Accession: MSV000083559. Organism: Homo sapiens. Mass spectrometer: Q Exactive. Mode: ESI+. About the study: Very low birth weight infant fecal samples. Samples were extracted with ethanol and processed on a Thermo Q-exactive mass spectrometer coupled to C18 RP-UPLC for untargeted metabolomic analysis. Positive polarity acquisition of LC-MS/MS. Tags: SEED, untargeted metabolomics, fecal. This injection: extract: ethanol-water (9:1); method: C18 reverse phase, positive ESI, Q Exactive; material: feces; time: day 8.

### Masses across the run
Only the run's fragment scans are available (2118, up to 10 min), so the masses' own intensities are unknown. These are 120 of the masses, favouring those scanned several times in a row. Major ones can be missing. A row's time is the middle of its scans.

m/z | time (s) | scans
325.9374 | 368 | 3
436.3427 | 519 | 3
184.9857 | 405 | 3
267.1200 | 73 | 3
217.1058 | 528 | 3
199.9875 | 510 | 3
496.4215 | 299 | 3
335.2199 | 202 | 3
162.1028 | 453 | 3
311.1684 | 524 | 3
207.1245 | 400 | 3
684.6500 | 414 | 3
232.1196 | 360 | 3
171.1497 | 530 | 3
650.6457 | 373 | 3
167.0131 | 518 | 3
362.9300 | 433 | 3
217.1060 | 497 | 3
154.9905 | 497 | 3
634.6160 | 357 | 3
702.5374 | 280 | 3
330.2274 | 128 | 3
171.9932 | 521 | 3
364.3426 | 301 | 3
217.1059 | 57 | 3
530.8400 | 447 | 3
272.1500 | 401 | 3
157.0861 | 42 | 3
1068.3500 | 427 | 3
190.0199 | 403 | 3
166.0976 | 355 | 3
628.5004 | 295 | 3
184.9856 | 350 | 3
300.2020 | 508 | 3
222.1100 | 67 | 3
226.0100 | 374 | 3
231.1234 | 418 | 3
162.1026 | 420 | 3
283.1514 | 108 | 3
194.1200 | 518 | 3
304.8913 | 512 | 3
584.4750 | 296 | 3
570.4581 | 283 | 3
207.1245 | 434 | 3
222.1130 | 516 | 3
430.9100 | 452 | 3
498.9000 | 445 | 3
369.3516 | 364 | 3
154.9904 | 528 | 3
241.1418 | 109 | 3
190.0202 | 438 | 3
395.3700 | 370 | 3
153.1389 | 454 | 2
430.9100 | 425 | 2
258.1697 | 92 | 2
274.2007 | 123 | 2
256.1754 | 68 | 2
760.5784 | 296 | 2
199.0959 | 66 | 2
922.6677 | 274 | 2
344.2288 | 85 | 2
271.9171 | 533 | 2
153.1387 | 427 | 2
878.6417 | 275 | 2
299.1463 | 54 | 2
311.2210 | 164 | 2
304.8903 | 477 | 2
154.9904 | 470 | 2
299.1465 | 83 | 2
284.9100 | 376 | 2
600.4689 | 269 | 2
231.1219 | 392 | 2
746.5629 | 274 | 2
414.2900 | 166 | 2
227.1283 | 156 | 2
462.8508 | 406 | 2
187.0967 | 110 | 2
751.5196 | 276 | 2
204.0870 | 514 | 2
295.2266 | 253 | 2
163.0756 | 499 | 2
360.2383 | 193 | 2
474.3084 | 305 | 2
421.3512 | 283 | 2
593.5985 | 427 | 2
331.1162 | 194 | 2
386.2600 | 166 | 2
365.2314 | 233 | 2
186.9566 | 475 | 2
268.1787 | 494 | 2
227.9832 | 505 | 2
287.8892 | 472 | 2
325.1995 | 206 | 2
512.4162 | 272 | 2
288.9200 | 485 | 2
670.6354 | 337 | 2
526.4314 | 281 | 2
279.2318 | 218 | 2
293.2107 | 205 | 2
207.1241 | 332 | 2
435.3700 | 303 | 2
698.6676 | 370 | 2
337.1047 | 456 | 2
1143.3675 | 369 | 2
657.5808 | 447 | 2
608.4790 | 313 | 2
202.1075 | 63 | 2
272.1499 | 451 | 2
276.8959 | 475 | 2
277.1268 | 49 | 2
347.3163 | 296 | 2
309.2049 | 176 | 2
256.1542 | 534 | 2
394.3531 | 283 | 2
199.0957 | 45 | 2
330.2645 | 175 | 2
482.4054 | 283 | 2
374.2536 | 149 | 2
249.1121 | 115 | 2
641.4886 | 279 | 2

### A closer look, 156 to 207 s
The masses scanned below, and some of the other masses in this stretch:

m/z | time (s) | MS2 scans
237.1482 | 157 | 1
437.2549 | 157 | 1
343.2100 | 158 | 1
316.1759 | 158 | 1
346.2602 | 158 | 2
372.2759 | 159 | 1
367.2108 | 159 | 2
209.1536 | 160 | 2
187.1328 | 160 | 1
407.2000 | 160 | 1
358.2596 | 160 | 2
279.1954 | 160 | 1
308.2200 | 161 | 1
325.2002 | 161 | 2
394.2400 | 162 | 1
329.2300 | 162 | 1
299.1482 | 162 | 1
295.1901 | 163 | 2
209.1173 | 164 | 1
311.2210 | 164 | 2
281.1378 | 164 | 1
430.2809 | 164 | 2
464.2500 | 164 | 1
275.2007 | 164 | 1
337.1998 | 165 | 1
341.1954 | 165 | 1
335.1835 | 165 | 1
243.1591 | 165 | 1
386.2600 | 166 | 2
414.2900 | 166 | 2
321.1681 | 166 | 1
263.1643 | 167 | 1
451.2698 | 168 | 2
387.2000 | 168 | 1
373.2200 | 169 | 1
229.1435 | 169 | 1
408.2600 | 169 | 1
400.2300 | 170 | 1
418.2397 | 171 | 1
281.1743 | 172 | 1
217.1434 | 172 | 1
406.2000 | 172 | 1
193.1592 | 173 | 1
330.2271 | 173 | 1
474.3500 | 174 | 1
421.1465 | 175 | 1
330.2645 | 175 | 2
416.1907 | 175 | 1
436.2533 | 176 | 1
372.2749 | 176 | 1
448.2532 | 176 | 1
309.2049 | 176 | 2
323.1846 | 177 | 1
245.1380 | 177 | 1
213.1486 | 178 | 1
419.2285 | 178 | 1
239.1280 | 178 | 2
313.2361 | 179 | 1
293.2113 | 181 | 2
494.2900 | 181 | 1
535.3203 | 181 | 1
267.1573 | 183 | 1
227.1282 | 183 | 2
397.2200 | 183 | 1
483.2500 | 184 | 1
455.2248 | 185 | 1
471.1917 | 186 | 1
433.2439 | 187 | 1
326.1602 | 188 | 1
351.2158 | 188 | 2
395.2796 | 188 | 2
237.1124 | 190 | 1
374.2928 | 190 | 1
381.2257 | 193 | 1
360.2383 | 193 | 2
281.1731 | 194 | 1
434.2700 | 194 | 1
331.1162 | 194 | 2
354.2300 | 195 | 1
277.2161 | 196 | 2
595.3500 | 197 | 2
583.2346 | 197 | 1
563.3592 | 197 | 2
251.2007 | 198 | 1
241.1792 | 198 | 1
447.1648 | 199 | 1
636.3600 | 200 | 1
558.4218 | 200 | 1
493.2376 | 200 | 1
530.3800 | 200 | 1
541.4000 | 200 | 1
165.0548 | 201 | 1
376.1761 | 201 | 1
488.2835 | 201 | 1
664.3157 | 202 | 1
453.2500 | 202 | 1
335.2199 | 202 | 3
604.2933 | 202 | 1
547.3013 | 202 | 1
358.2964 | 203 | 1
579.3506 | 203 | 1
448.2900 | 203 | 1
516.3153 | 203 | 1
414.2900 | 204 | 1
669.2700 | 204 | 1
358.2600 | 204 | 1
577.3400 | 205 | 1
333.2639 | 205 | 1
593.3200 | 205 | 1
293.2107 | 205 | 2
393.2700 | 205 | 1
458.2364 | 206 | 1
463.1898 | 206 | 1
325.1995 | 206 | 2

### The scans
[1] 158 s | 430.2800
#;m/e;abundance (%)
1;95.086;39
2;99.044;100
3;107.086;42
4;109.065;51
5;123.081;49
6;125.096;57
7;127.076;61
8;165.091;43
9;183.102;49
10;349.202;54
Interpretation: Ion C22H40NO7+, likely [M+NH4]+ of C22H36O7; structure open. This scan alone may not settle the call.
Annotated peaks: 349.202 = C20H29O5+; 183.102 = C10H15O3+; 165.091 = C10H13O2+; 127.076 = C7H11O2+; 125.096 = C8H13O+; 123.081 = C8H11O+; 109.065 = C7H9O+; 107.086 = C8H11+; 99.044 = C5H7O2+; 95.086 = C7H11+

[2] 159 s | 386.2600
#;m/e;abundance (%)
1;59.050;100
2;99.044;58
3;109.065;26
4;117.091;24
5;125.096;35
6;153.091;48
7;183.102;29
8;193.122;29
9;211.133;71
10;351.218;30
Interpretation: Fragments with one fitting formula: 59.050 C3H7O+.

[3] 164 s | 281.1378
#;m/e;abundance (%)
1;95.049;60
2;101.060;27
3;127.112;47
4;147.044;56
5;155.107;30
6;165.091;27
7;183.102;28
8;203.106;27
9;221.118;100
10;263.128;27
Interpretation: Ion C15H21O5+, likely [M+H]+ of C15H20O5; structure open.
Annotated peaks: 263.128 = C15H19O4+; 221.118 = C13H17O3+; 203.106 = C13H15O2+; 183.102 = C10H15O3+; 165.091 = C10H13O2+; 155.107 = C9H15O2+; 147.044 = C9H7O2+; 127.112 = C8H15O+; 101.060 = C5H9O2+; 95.049 = C6H7O+
Ranked candidates for C15H20O5 [M+H]+: Phaseic acid, CC(C=CC1(O)C2(C)COC1(C)CC(=O)C2)=CC(=O)O: 0.31; not listed: 0.69

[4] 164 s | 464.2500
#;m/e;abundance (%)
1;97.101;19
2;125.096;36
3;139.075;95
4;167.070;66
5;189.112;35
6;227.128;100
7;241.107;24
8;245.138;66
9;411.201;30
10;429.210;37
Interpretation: Ion formula probably C21H38NO10+.
Annotated peaks: 429.210 = C21H33O9+; 411.201 = C21H31O8+; 245.138 = C12H21O5+; 241.107 = C12H17O5+; 227.128 = C12H19O4+; 189.112 = C9H17O4+; 167.070 = C9H11O3+; 139.075 = C8H11O2+; 125.096 = C8H13O+; 97.101 = C7H13+

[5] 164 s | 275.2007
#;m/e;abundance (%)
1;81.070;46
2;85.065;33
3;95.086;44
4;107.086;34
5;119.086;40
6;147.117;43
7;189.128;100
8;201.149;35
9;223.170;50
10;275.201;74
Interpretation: The ion is C18H27O2+.
Annotated peaks: 275.201 = C18H27O2+ (precursor); 223.170 = C14H23O2+; 189.128 = C13H17O+; 147.117 = C11H15+; 119.086 = C9H11+; 107.086 = C8H11+; 95.086 = C7H11+; 85.065 = C5H9O+; 81.070 = C6H9+

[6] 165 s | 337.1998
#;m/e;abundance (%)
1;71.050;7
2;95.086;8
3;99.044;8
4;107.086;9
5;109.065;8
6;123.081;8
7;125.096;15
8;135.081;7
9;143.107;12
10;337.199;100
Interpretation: Ion formula probably C19H29O5+. Another ion of the same compound would help confirm this.
Annotated peaks: 337.199 = C19H29O5+ (precursor); 143.107 = C8H15O2+; 135.081 = C9H11O+; 125.096 = C8H13O+; 123.081 = C8H11O+; 109.065 = C7H9O+; 107.086 = C8H11+; 99.044 = C5H7O2+; 95.086 = C7H11+; 71.050 = C4H7O+

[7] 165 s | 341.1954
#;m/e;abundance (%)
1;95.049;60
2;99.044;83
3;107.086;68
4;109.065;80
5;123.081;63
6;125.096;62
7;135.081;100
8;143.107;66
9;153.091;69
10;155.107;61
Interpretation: The ion is C18H29O6+.
Annotated peaks: 155.107 = C9H15O2+; 153.091 = C9H13O2+; 143.107 = C8H15O2+; 135.081 = C9H11O+; 125.096 = C8H13O+; 123.081 = C8H11O+; 109.065 = C7H9O+; 107.086 = C8H11+; 99.044 = C5H7O2+; 95.049 = C6H7O+

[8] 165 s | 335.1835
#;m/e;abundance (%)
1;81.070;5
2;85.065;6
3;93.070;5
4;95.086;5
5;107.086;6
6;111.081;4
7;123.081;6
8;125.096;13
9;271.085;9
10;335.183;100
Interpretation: Ion formula probably C17H28NaO5+. This scan alone may not settle the call.
Annotated peaks: 335.183 = C17H28NaO5+ (precursor); 125.096 = C8H13O+; 123.081 = C8H11O+; 111.081 = C7H11O+; 107.086 = C8H11+; 95.086 = C7H11+; 93.070 = C7H9+; 85.065 = C5H9O+; 81.070 = C6H9+

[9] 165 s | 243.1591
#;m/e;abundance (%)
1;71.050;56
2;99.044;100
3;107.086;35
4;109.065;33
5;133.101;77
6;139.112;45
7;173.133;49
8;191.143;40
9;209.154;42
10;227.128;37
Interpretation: Ion C13H23O4+, likely [M+H]+ of C13H22O4; structure open.
Annotated peaks: 227.128 = C12H19O4+; 139.112 = C9H15O+; 133.101 = C10H13+; 109.065 = C7H9O+; 107.086 = C8H11+; 99.044 = C5H7O2+; 71.050 = C4H7O+

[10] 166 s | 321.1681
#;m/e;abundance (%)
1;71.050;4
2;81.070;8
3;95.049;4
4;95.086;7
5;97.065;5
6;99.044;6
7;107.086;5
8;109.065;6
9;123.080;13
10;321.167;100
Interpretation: Formula candidates: C18H25O5+, score 0.81. If right, neutral C18H24O5, [M+H]+. Assuming C18H25O5+: peaks explained: 123.080 C8H11O+, 109.065 C7H9O+, 107.086 C8H11+, 99.044 C5H7O2+, 97.065 C6H9O+, 95.086 C7H11+, 95.049 C6H7O+, 81.070 C6H9+, 71.050 C4H7O+.

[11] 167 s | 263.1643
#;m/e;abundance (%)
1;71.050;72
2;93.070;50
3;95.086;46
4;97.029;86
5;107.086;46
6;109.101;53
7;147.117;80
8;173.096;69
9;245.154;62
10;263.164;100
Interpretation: The ion is C16H23O3+.
Annotated peaks: 263.164 = C16H23O3+ (precursor); 245.154 = C16H21O2+; 173.096 = C12H13O+; 147.117 = C11H15+; 109.101 = C8H13+; 107.086 = C8H11+; 97.029 = C5H5O2+; 95.086 = C7H11+; 93.070 = C7H9+; 71.050 = C4H7O+

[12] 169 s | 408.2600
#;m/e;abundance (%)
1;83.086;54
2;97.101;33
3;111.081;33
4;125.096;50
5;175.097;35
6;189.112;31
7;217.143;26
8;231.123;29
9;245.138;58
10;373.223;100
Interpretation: Ion C19H38NO8+, likely [M+NH4]+ of C19H34O8; structure open.
Annotated peaks: 373.223 = C19H33O7+; 245.138 = C12H21O5+; 231.123 = C11H19O5+; 217.143 = C11H21O4+; 189.112 = C9H17O4+; 175.097 = C8H15O4+; 125.096 = C8H13O+; 111.081 = C7H11O+; 97.101 = C7H13+; 83.086 = C6H11+

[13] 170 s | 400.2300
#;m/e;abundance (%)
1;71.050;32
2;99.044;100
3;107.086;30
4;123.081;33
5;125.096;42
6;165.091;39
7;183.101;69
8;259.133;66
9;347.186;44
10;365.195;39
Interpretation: Ion C20H34NO7+, likely [M+NH4]+ of C20H30O7; structure open.
Annotated peaks: 365.195 = C20H29O6+; 347.186 = C20H27O5+; 183.101 = C10H15O3+; 165.091 = C10H13O2+; 125.096 = C8H13O+; 123.081 = C8H11O+; 107.086 = C8H11+; 99.044 = C5H7O2+; 71.050 = C4H7O+

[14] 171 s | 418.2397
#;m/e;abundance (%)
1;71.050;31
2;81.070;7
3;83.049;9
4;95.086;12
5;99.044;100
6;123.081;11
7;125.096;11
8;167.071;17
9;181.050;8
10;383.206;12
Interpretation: Ion C20H36NO8+, likely [M+NH4]+ of C20H32O8; structure open.
Annotated peaks: 383.206 = C20H31O7+; 181.050 = C9H9O4+; 167.071 = C9H11O3+; 125.096 = C8H13O+; 123.081 = C8H11O+; 99.044 = C5H7O2+; 95.086 = C7H11+; 83.049 = C5H7O+; 81.070 = C6H9+; 71.050 = C4H7O+

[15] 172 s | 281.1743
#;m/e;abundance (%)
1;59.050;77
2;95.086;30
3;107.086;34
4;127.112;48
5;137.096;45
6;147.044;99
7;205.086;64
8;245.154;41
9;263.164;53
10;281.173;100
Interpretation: Ion C16H25O4+, likely [M+H]+ of C16H24O4; structure open.
Annotated peaks: 281.173 = C16H25O4+ (precursor); 263.164 = C16H23O3+; 245.154 = C16H21O2+; 147.044 = C9H7O2+; 137.096 = C9H13O+; 127.112 = C8H15O+; 107.086 = C8H11+; 95.086 = C7H11+; 59.050 = C3H7O+

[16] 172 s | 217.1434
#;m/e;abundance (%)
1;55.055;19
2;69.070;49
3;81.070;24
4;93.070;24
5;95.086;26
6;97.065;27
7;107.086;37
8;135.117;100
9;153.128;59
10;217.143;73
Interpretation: The ion is C11H21O4+.
Annotated peaks: 217.143 = C11H21O4+ (precursor); 153.128 = C10H17O+; 135.117 = C10H15+; 107.086 = C8H11+; 97.065 = C6H9O+; 95.086 = C7H11+; 93.070 = C7H9+; 81.070 = C6H9+; 69.070 = C5H9+; 55.055 = C4H7+

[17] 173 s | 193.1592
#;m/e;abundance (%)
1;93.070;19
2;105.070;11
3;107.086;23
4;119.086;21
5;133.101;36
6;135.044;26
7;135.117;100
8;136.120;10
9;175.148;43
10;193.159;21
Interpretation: The ion is C13H21O+. Class: Prenol lipids.
Annotated peaks: 193.159 = C13H21O+ (precursor); 175.148 = C13H19+; 135.117 = C10H15+; 133.101 = C10H13+; 119.086 = C9H11+; 107.086 = C8H11+; 105.070 = C8H9+; 93.070 = C7H9+

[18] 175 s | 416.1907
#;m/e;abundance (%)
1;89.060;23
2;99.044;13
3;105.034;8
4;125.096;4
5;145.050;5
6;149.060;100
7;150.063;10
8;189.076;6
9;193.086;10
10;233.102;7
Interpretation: Ion C19H30NO9+, likely [M+NH4]+ of C19H26O9; structure open. Class: Benzene and substituted derivatives.
Annotated peaks: 233.102 = C10H17O6+; 193.086 = C11H13O3+; 189.076 = C8H13O5+; 149.060 = C9H9O2+; 145.050 = C6H9O4+; 125.096 = C8H13O+; 105.034 = C7H5O+; 99.044 = C5H7O2+; 89.060 = C4H9O2+
Ranked candidates for C19H26O9 [M+NH4]+: O=C(CCC(=O)OCCOCCOC(=O)c1ccccc1)OCCOCCO (in silico): 0.21; not listed: 0.79

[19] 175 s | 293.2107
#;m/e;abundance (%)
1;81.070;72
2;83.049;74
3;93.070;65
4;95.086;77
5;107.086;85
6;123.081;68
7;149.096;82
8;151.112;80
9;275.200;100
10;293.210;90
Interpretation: The ion is C18H29O3+. Class: Fatty Acyls.
Annotated peaks: 293.210 = C18H29O3+ (precursor); 275.200 = C18H27O2+; 151.112 = C10H15O+; 149.096 = C10H13O+; 123.081 = C8H11O+; 107.086 = C8H11+; 95.086 = C7H11+; 93.070 = C7H9+; 83.049 = C5H7O+; 81.070 = C6H9+

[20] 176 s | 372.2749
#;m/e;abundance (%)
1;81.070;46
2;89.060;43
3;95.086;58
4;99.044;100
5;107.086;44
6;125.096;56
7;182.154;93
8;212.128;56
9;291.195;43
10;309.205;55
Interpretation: Ion formula probably C20H38NO5+.
Annotated peaks: 309.205 = C18H29O4+; 291.195 = C18H27O3+; 212.128 = C11H18NO3+; 182.154 = C11H20NO+; 125.096 = C8H13O+; 107.086 = C8H11+; 99.044 = C5H7O2+; 95.086 = C7H11+; 81.070 = C6H9+

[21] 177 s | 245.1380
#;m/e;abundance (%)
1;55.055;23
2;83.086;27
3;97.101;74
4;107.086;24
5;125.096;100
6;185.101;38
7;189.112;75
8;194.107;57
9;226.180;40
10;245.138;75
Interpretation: The ion is C12H21O5+.
Annotated peaks: 245.138 = C12H21O5+ (precursor); 189.112 = C9H17O4+; 125.096 = C8H13O+; 107.086 = C8H11+; 97.101 = C7H13+; 83.086 = C6H11+; 55.055 = C4H7+

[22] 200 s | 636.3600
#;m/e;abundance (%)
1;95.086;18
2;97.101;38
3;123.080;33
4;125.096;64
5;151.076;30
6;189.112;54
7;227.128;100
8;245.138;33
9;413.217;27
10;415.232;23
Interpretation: Ion formula probably C30H54NO13+.
Annotated peaks: 415.232 = C21H35O8+; 413.217 = C21H33O8+; 245.138 = C12H21O5+; 227.128 = C12H19O4+; 189.112 = C9H17O4+; 151.076 = C9H11O2+; 125.096 = C8H13O+; 123.080 = C8H11O+; 97.101 = C7H13+; 95.086 = C7H11+

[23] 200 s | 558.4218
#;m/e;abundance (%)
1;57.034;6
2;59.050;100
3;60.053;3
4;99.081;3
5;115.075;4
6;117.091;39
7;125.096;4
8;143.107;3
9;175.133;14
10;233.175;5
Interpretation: Best structure, with high confidence: PPG (9), CC(O)COC(C)COC(C)COC(C)COC(C)COC(C)COC(C)COC(C)COC(C)CO (C27H56O10, [M+NH4]+). Class: Organooxygen compounds.
Annotated peaks: 233.175 = C12H25O4+; 175.133 = C9H19O3+; 125.096 = C8H13O+; 117.091 = C6H13O2+; 59.050 = C3H7O+; 57.034 = C3H5O+
Ranked candidates for C27H56O10 [M+NH4]+: PPG (9), CC(O)COC(C)COC(C)COC(C)COC(C)COC(C)COC(C)COC(C)COC(C)CO: 0.91; not listed: 0.09

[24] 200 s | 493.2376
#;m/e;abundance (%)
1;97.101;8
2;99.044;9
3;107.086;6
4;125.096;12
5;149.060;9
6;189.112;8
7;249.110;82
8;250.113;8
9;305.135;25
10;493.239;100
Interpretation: Ion C24H38NaO9+, likely [M+Na]+ of C24H38O9; structure open.
Annotated peaks: 493.239 = C24H38NaO9+ (precursor); 305.135 = C15H22NaO5+; 249.110 = C12H18NaO4+; 189.112 = C9H17O4+; 149.060 = C9H9O2+; 125.096 = C8H13O+; 107.086 = C8H11+; 99.044 = C5H7O2+; 97.101 = C7H13+

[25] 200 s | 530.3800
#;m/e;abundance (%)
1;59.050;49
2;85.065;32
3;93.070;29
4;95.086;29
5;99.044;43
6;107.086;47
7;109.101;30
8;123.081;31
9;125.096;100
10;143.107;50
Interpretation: Fragments with one fitting formula: 109.101 C8H13+, 107.086 C8H11+, 95.086 C7H11+, 93.070 C7H9+, 59.050 C3H7O+. Formula candidates: C27H52N3O7+, score 0.11.

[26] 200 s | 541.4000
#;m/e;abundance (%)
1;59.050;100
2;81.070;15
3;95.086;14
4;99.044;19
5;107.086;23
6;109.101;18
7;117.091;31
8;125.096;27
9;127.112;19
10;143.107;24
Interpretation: Fragments with one fitting formula: 109.101 C8H13+, 107.086 C8H11+, 95.086 C7H11+, 81.070 C6H9+, 59.050 C3H7O+. Formula candidates: C33H53N2O4+, score 0.23; C31H58O5P+, score 0.10.

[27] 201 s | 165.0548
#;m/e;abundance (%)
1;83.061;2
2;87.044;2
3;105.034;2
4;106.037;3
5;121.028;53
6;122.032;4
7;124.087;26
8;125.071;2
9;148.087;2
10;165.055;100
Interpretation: Ion formula probably C9H9O3+.
Annotated peaks: 165.055 = C9H9O3+ (precursor); 121.028 = C7H5O2+; 105.034 = C7H5O+

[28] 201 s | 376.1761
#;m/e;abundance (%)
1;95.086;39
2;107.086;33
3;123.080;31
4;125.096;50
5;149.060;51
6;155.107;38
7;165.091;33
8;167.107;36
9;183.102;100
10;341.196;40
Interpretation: Ion formula probably C20H26NO6+. This scan alone may not settle the call.
Annotated peaks: 183.102 = C10H15O3+; 167.107 = C10H15O2+; 165.091 = C10H13O2+; 155.107 = C9H15O2+; 149.060 = C9H9O2+; 125.096 = C8H13O+; 123.080 = C8H11O+; 107.086 = C8H11+; 95.086 = C7H11+

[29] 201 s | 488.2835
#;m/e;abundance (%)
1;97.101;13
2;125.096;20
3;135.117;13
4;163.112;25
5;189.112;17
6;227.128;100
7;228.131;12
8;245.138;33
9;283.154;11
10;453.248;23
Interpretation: Comes out with scan 24, and together they fit one molecule, C24H38O9, as [M+Na]+ there and [M+NH4]+ here. That would make the ion C24H42NO9+.
Annotated peaks: 453.248 = C24H37O8+; 283.154 = C15H23O5+; 245.138 = C12H21O5+; 227.128 = C12H19O4+; 189.112 = C9H17O4+; 163.112 = C11H15O+; 135.117 = C10H15+; 125.096 = C8H13O+; 97.101 = C7H13+

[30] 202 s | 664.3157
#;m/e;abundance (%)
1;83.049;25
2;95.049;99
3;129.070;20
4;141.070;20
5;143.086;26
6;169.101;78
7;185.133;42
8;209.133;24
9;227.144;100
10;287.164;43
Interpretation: Ion C30H50NO15+, likely [M+NH4]+ of C30H46O15; structure open. This scan alone may not settle the call.
Annotated peaks: 287.164 = C18H23O3+; 227.144 = C16H19O+; 209.133 = C16H17+; 185.133 = C14H17+; 169.101 = C13H13+; 143.086 = C11H11+; 141.070 = C11H9+; 129.070 = C10H9+; 95.049 = C6H7O+; 83.049 = C5H7O+

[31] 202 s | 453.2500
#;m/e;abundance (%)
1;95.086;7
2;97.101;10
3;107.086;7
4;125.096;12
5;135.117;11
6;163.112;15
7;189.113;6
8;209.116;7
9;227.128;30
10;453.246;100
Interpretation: Ion formula probably C24H37O8+. Another ion of the same compound would help confirm this.
Annotated peaks: 453.246 = C24H37O8+ (precursor); 227.128 = C12H19O4+; 189.113 = C9H17O4+; 163.112 = C11H15O+; 135.117 = C10H15+; 125.096 = C8H13O+; 107.086 = C8H11+; 97.101 = C7H13+; 95.086 = C7H11+

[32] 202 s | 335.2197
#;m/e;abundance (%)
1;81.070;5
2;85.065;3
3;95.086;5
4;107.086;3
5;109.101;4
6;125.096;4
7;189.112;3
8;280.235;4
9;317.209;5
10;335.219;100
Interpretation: Ion formula probably C18H32NaO4+.
Annotated peaks: 335.219 = C18H32NaO4+ (precursor); 317.209 = C18H30NaO3+; 189.112 = C9H17O4+; 125.096 = C8H13O+; 109.101 = C8H13+; 107.086 = C8H11+; 95.086 = C7H11+; 85.065 = C5H9O+; 81.070 = C6H9+

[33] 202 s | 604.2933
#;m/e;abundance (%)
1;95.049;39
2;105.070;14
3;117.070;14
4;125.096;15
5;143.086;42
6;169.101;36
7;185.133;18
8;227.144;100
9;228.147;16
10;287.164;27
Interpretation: Ion C28H46NO13+, likely [M+NH4]+ of C28H42O13; structure open. This scan alone may not settle the call.
Annotated peaks: 287.164 = C18H23O3+; 227.144 = C16H19O+; 185.133 = C14H17+; 169.101 = C13H13+; 143.086 = C11H11+; 125.096 = C8H13O+; 117.070 = C9H9+; 105.070 = C8H9+; 95.049 = C6H7O+

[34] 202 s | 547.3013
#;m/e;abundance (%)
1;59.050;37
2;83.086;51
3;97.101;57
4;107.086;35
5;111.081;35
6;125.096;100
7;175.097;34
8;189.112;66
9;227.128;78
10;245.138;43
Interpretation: Fragments with one fitting formula: 107.086 C8H11+, 97.101 C7H13+, 83.086 C6H11+, 59.050 C3H7O+. Formula candidates: C29H43N2O8+, score 0.10.

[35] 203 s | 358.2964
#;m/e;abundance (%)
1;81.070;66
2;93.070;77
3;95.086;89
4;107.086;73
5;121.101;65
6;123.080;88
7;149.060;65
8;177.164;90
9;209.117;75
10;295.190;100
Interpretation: Ion formula probably C20H40NO4+. This scan alone may not settle the call.
Annotated peaks: 177.164 = C13H21+; 149.060 = C9H9O2+; 123.080 = C8H11O+; 121.101 = C9H13+; 107.086 = C8H11+; 95.086 = C7H11+; 93.070 = C7H9+; 81.070 = C6H9+

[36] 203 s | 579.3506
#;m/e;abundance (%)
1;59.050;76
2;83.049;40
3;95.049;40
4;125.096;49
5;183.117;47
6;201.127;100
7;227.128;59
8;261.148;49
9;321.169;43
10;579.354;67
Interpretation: Comes out with scan 23, and together they fit one molecule, C27H56O10, as [M+NH4]+ there and [M+K]+ here. Going by this scan only: Fragments with one fitting formula: 59.050 C3H7O+. Formula candidates: C32H51O9+, score 0.17.

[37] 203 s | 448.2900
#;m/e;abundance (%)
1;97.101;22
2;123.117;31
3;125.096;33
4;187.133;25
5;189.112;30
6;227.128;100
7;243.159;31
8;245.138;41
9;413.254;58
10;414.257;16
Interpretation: Ion formula probably C22H42NO8+.
Annotated peaks: 413.254 = C22H37O7+; 245.138 = C12H21O5+; 243.159 = C13H23O4+; 227.128 = C12H19O4+; 189.112 = C9H17O4+; 187.133 = C10H19O3+; 125.096 = C8H13O+; 123.117 = C9H15+; 97.101 = C7H13+

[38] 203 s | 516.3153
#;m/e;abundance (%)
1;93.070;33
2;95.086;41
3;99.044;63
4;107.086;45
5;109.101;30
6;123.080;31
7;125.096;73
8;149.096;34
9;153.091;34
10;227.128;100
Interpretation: Ion formula probably C26H46NO9+.
Annotated peaks: 227.128 = C12H19O4+; 153.091 = C9H13O2+; 149.096 = C10H13O+; 125.096 = C8H13O+; 123.080 = C8H11O+; 109.101 = C8H13+; 107.086 = C8H11+; 99.044 = C5H7O2+; 95.086 = C7H11+; 93.070 = C7H9+
Ranked candidates for C26H42O9 [M+NH4]+: Pseudomonic acid D, CC(=CC(=O)OCCCCC=CCCC(=O)O)CC1OCC(CC2OC2C(C)C(C)O)C(O)C1O: 0.43; not listed: 0.57

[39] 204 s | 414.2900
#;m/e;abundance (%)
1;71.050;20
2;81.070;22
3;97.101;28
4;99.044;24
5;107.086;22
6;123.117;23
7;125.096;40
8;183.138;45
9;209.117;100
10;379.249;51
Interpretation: Fragments with one fitting formula: 123.117 C9H15+, 107.086 C8H11+, 97.101 C7H13+, 81.070 C6H9+.

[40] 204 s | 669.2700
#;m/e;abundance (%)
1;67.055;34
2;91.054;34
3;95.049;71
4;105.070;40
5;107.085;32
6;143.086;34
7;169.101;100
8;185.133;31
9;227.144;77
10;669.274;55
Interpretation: Comes out with scan 30, and the two masses fit one molecule, C30H46O15, as [M+NH4]+ there and [M+Na]+ here. So this ion is probably C30H46NaO15+.
Annotated peaks: 669.274 = C30H46NaO15+ (precursor); 227.144 = C16H19O+; 185.133 = C14H17+; 169.101 = C13H13+; 143.086 = C11H11+; 107.085 = C8H11+; 105.070 = C8H9+; 95.049 = C6H7O+; 91.054 = C7H7+; 67.055 = C5H7+

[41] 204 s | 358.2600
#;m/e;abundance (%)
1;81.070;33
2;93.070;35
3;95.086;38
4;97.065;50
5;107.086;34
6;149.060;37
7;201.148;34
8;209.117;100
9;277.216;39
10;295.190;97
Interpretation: Ion formula probably C19H36NO5+. This scan alone may not settle the call.
Annotated peaks: 295.190 = C17H27O4+; 277.216 = C18H29O2+; 201.148 = C11H21O3+; 149.060 = C9H9O2+; 107.086 = C8H11+; 97.065 = C6H9O+; 95.086 = C7H11+; 93.070 = C7H9+; 81.070 = C6H9+

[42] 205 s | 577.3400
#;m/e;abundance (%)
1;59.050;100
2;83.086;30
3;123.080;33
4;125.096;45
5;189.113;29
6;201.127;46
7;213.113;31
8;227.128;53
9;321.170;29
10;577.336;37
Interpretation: Ion formula probably C32H49O9+. This scan alone may not settle the call.
Annotated peaks: 577.336 = C32H49O9+ (precursor); 321.170 = C18H25O5+; 227.128 = C12H19O4+; 213.113 = C11H17O4+; 201.127 = C14H17O+; 189.113 = C9H17O4+; 125.096 = C8H13O+; 123.080 = C8H11O+; 83.086 = C6H11+; 59.050 = C3H7O+

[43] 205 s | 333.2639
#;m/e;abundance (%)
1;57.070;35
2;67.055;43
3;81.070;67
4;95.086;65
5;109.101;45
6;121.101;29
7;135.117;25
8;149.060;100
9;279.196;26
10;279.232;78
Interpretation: The ion is C18H37O5+. Class: Fatty Acyls.
Annotated peaks: 279.232 = C18H31O2+; 135.117 = C10H15+; 121.101 = C9H13+; 109.101 = C8H13+; 95.086 = C7H11+; 81.070 = C6H9+; 67.055 = C5H7+; 57.070 = C4H9+

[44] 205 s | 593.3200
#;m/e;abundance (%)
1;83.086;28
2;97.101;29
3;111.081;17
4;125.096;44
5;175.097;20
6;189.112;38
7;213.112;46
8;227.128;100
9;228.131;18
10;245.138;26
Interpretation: Fragments with one fitting formula: 97.101 C7H13+, 83.086 C6H11+. Formula candidates: C28H49O13+, score 0.09.

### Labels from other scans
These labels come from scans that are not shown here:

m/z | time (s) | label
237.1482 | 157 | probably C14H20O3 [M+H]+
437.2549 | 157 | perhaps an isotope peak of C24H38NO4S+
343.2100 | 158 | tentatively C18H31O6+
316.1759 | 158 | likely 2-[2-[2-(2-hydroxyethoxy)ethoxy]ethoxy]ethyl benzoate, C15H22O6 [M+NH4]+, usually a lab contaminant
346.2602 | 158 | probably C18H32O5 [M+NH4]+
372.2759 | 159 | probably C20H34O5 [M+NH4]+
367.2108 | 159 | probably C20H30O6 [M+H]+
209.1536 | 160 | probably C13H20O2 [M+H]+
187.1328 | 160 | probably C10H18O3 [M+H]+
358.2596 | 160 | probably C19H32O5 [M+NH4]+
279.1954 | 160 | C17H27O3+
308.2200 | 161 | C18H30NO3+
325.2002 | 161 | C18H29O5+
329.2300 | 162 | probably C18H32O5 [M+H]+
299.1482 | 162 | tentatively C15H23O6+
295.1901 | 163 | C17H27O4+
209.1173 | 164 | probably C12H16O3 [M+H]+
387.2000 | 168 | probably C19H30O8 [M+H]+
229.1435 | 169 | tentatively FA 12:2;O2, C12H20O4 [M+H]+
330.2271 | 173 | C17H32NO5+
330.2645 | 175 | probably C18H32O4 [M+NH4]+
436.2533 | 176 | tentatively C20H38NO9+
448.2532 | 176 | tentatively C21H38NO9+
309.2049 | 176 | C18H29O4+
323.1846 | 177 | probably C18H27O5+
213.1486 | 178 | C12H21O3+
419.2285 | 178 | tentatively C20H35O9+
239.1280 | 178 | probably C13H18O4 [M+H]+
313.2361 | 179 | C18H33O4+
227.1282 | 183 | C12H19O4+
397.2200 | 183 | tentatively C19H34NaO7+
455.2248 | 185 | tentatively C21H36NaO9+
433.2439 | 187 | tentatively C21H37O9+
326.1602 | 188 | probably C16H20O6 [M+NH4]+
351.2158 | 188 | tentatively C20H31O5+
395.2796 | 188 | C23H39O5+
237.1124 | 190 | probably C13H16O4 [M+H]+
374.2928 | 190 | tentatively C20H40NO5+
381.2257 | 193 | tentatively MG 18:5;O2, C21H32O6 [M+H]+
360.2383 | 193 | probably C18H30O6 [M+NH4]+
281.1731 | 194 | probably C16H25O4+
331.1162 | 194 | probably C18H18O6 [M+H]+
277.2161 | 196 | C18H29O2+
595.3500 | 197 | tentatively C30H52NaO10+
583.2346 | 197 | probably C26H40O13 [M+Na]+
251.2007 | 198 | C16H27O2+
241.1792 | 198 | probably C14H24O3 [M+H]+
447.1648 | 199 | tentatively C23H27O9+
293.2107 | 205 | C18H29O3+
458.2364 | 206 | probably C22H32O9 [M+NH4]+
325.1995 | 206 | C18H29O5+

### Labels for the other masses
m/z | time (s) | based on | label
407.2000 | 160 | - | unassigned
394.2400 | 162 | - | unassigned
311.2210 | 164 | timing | probably [M+H-H2O]+ of the molecule that gives 329.2300 (C18H32O5)
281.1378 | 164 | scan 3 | probably C15H20O5 [M+H]+
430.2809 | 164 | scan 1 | probably C22H36O7 [M+NH4]+
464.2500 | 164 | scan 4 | tentatively C21H38NO10+
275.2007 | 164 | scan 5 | C18H27O2+
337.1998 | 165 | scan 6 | tentatively C19H29O5+
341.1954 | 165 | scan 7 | C18H29O6+
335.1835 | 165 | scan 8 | tentatively C17H28NaO5+
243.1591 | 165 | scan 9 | probably C13H22O4 [M+H]+
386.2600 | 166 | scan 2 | unassigned
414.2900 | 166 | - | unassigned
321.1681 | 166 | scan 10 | unassigned
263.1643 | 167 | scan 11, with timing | probably [M+H-H2O]+ of the molecule that gives 281.1743 (C16H24O4)
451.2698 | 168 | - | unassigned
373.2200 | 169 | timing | probably [M+H-H2O]+ of the molecule that gives 408.2600 (C19H34O8)
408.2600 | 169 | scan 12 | probably C19H34O8 [M+NH4]+
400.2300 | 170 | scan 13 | probably C20H30O7 [M+NH4]+
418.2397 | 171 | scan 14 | probably C20H32O8 [M+NH4]+
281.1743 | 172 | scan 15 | probably C16H24O4 [M+H]+
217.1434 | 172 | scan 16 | C11H21O4+
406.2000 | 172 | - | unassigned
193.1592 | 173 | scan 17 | C13H21O+
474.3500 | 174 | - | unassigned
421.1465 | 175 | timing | probably [M+Na]+ of the molecule that gives 416.1907 (C19H26O9)
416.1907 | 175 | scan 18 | probably C19H26O9 [M+NH4]+
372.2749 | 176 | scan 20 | tentatively C20H38NO5+
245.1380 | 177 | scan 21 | C12H21O5+
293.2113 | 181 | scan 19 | C18H29O3+
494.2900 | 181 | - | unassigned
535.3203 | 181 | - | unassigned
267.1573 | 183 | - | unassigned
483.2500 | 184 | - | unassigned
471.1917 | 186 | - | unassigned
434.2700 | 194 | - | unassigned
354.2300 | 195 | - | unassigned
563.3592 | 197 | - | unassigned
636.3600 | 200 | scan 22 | tentatively C30H54NO13+
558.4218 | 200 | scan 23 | PPG (9), C27H56O10 [M+NH4]+, usually a lab contaminant
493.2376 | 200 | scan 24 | probably C24H38O9 [M+Na]+
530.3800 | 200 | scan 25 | unassigned
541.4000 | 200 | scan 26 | unassigned
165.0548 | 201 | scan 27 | tentatively C9H9O3+
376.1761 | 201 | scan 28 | tentatively C20H26NO6+
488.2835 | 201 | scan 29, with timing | probably [M+NH4]+ of the molecule that gives 493.2376 (C24H38O9)
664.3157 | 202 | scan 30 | probably C30H46O15 [M+NH4]+
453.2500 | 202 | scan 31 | tentatively C24H37O8+
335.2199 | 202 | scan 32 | tentatively C18H32NaO4+
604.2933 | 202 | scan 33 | probably C28H42O13 [M+NH4]+
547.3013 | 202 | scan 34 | unassigned
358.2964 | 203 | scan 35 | tentatively C20H40NO4+
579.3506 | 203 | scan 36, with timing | probably [M+K]+ of the molecule that gives 558.4218 (PPG (9)), usually a lab contaminant
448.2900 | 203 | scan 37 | tentatively C22H42NO8+
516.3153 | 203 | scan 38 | tentatively C26H46NO9+
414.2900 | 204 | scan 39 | unassigned
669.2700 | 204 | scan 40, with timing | probably [M+Na]+ of the molecule that gives 664.3157 (C30H46O15)
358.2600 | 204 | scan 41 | tentatively C19H36NO5+
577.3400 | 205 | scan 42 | tentatively C32H49O9+
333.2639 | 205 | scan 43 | C18H37O5+
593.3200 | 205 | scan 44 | unassigned
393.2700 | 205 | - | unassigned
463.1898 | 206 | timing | probably [M+Na]+ of the molecule that gives 458.2364 (C22H32O9)

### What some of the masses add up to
- At 162 s, 2 masses probably come from one molecule, C18H32O5: 329.2300 [M+H]+ and 311.2210 [M+H-H2O]+.
- At 169 s, 2 masses probably come from one molecule, C19H34O8: 408.2600 [M+NH4]+ and 373.2200 [M+H-H2O]+.
- At 172 s, 2 masses probably come from one molecule, C16H24O4: 281.1743 [M+H]+ and 263.1643 [M+H-H2O]+.
- At 175 s, 2 masses probably come from one molecule, C19H26O9: 416.1907 [M+NH4]+ and 421.1465 [M+Na]+.
- At 200 s, 2 masses probably come from one molecule, PPG (9) (C27H56O10), usually a lab contaminant: 558.4218 [M+NH4]+ and 579.3506 [M+K]+.
- At 200 s, 2 masses probably come from one molecule, C24H38O9: 493.2376 [M+Na]+ and 488.2835 [M+NH4]+.
- At 202 s, 2 masses probably come from one molecule, C30H46O15: 664.3157 [M+NH4]+ and 669.2700 [M+Na]+.
- At 206 s, 2 masses probably come from one molecule, C22H32O9: 458.2364 [M+NH4]+ and 463.1898 [M+Na]+.